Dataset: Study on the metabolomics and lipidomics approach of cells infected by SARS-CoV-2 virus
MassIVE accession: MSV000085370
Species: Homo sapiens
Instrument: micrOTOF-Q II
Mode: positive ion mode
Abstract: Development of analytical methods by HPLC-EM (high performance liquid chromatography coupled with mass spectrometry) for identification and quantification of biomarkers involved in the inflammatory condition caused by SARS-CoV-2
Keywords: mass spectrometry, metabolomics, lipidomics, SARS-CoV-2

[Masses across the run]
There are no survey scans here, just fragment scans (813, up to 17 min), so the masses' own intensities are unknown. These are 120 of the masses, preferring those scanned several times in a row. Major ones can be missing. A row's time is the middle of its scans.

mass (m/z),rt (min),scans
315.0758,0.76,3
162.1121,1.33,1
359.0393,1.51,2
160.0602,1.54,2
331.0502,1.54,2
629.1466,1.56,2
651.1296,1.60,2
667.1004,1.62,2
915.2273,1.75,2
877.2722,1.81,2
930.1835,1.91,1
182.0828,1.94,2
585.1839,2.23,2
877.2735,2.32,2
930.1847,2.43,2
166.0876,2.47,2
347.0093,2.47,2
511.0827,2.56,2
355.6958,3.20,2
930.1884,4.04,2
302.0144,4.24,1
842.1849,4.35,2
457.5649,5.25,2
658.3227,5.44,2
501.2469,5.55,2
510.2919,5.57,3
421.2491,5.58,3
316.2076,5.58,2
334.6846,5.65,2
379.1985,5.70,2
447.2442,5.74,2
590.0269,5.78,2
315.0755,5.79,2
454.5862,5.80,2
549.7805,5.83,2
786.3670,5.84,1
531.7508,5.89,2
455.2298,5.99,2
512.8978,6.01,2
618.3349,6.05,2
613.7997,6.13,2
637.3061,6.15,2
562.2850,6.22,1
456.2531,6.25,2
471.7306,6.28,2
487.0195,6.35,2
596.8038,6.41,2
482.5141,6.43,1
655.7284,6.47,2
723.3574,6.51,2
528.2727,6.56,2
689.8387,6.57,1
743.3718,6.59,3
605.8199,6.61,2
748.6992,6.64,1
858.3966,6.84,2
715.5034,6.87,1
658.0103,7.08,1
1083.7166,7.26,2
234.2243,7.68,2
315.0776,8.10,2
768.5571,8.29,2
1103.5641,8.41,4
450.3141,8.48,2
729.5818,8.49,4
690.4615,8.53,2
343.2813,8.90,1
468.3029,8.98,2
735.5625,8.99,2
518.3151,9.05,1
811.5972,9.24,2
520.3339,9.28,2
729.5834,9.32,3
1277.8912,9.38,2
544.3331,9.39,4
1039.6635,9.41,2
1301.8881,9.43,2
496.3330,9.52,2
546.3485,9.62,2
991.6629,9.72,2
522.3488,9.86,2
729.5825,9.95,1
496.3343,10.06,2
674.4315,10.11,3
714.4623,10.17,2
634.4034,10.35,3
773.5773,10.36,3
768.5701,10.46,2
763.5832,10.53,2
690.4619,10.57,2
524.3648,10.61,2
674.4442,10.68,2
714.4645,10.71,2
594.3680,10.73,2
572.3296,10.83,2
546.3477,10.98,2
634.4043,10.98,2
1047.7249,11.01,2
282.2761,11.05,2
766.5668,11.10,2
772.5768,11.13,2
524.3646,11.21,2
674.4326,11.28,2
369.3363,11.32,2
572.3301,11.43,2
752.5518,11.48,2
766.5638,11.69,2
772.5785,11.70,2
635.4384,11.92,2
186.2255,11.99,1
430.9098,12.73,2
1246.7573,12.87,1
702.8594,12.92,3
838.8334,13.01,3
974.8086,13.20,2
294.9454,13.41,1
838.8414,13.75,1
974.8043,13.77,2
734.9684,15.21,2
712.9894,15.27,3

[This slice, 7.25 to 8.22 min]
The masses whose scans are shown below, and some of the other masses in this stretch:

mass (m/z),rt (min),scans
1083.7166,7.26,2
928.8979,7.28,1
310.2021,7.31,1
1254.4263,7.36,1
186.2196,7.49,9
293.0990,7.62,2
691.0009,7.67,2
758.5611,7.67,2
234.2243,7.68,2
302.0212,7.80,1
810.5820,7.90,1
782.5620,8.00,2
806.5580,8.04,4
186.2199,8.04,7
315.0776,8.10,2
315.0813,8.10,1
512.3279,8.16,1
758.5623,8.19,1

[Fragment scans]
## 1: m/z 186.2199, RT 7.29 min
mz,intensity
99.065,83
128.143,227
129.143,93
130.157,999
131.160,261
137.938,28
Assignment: Best ion formula, uncertain: C12H28N+. This scan alone may not settle the call. Some main peaks are unassigned, so the spectrum may be mixed.

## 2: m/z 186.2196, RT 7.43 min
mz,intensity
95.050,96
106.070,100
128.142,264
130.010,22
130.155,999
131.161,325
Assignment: Ion formula C12H28N+; adduct and structure open. This scan alone may not settle the call. Some main peaks are unassigned, so the spectrum may be mixed.

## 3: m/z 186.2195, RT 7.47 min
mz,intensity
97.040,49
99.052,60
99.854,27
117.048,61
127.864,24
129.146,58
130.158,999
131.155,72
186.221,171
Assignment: Ion formula C12H28N+; adduct and structure open.
Peak formulas, by exact mass:
130.158 C8H20N+ (C4H8 lost)
186.221 C12H28N+ precursor

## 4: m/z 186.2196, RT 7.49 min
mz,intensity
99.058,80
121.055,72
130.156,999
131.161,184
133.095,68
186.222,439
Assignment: Best ion formula, uncertain: C12H28N+. This scan alone may not settle the call. Some main peaks are unassigned, so the spectrum may be mixed.

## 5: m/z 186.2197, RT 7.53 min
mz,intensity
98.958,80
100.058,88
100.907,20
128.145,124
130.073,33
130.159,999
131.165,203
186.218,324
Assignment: Ion formula C12H28N+; adduct and structure open. This scan alone may not settle the call.
Peak formulas, by exact mass:
130.159 C8H20N+ (C4H8 lost)
186.218 C12H28N+ precursor

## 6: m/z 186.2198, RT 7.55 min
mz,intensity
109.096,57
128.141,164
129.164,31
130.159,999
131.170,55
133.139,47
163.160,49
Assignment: Ion formula C12H28N+; adduct and structure open. This scan alone may not settle the call.
Peak formulas, by exact mass:
130.159 C8H20N+ (C4H8 lost)

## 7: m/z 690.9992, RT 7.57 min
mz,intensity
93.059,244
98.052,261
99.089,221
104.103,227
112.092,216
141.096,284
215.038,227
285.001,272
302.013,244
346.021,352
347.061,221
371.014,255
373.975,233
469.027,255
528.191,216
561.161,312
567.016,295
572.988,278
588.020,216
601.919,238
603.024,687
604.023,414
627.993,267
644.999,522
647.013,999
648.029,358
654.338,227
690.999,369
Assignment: Neutral losses: CO2 to 647.013, CH2O2 to 644.999. Formula: undetermined. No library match.

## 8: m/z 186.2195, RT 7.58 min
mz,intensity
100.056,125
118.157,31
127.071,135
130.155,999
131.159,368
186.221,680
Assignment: Ion formula C12H28N+; adduct and structure open. Some main peaks are unassigned, so the spectrum may be mixed.

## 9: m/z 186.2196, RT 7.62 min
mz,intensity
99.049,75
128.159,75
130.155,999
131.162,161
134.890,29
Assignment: Best ion formula, uncertain: C12H28N+. Some main peaks are unassigned, so the spectrum may be mixed.

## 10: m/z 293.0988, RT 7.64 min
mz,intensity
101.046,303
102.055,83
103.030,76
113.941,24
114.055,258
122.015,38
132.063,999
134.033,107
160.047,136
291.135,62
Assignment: Fragments with one fitting formula: 114.055 C5H8NO2+, 102.055 C4H8NO2+. Formula: undetermined. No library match.

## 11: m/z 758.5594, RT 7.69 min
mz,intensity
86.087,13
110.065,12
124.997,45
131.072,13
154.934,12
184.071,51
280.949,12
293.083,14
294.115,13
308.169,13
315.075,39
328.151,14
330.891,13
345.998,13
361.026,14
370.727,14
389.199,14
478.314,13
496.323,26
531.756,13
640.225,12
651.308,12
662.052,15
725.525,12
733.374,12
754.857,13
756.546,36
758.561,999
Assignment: PC 34:2, C42H80NO8P, [M+H]+; phosphatidylcholine by its class-specific fragments. Sum composition; the individual chains are not resolved.
Peak formulas, by exact mass:
131.072 C9H9N+•
758.561 C42H81NO8P+ precursor

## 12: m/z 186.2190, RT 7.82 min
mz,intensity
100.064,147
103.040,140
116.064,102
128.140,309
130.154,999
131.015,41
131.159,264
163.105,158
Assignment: Best ion formula, uncertain: C12H28N+. This scan alone may not settle the call. Some main peaks are unassigned, so the spectrum may be mixed.

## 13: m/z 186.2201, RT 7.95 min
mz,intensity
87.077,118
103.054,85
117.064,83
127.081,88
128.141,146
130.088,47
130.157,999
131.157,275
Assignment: Ion formula C12H28N+; adduct and structure open. This scan alone may not settle the call. Some main peaks are unassigned, so the spectrum may be mixed.

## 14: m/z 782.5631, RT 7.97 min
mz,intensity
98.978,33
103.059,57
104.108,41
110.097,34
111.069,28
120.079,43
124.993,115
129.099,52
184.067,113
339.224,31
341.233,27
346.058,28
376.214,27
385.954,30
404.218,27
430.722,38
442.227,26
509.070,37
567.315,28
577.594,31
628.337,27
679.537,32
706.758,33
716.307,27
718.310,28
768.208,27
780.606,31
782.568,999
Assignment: Best ion formula, uncertain: C44H81NO8P+. This scan alone may not settle the call.

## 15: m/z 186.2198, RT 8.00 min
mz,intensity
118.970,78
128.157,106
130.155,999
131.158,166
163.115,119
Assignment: Ion formula C12H28N+; adduct and structure open. Some main peaks are unassigned, so the spectrum may be mixed.

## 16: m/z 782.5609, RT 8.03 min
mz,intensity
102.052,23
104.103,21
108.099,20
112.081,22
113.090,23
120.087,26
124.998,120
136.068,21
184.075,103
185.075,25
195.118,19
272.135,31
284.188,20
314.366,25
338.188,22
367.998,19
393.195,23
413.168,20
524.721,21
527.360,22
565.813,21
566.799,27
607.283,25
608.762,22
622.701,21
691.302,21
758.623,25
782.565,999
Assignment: Best ion formula, uncertain: C44H81NO8P+.

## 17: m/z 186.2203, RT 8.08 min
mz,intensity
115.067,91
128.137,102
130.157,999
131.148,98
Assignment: Ion formula C12H28N+; adduct and structure open. This scan alone may not settle the call. Some main peaks are unassigned, so the spectrum may be mixed.

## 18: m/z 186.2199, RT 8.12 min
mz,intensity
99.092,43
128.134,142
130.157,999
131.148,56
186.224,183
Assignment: Ion formula C12H28N+; adduct and structure open. This scan alone may not settle the call. Some main peaks are unassigned, so the spectrum may be mixed.

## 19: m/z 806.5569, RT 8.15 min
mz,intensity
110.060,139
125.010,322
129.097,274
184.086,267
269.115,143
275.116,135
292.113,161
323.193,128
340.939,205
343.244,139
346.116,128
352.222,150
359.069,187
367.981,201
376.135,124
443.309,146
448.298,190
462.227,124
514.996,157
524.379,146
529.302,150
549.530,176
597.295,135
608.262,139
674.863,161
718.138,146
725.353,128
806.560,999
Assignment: Best ion formula, uncertain: C46H81NO8P+. This scan alone may not settle the call.

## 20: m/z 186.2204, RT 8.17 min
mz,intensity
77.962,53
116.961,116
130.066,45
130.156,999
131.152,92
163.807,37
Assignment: Ion formula C12H28N+; adduct and structure open. Some main peaks are unassigned, so the spectrum may be mixed.

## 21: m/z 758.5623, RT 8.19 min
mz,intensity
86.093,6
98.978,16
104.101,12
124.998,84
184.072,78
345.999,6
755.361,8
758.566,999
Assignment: PC 34:2, C42H80NO8P, [M+H]+; phosphatidylcholine by its class-specific fragments.
Peak formulas, by exact mass:
184.072 C5H15NO4P+
758.566 C42H81NO8P+ precursor

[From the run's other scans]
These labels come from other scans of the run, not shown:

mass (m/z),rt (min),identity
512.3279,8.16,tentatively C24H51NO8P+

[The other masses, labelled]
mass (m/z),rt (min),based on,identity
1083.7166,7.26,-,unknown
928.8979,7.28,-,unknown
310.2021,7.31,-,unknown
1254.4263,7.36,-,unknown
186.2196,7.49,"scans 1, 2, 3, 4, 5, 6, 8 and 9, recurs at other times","tentatively C12H28N+ (the spectrum may be mixed) (perhaps background, or a peak's tail)"
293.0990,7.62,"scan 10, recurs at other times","unknown (perhaps background, or a peak's tail)"
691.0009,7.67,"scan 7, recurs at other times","unknown (perhaps background, or a peak's tail)"
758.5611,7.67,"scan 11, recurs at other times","PC 34:2, C42H80NO8P [M+H]+ (perhaps background, or a peak's tail)"
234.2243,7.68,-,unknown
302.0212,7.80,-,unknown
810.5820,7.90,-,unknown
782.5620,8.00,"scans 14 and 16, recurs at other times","tentatively C44H81NO8P+ (perhaps background, or a peak's tail)"
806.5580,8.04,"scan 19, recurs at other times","tentatively C46H81NO8P+ (perhaps background, or a peak's tail)"
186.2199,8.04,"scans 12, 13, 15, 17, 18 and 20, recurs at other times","tentatively C12H28N+ (the spectrum may be mixed) (perhaps background, or a peak's tail)"
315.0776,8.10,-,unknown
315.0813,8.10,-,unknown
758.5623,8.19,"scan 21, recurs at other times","PC 34:2, C42H80NO8P [M+H]+ (perhaps background, or a peak's tail)"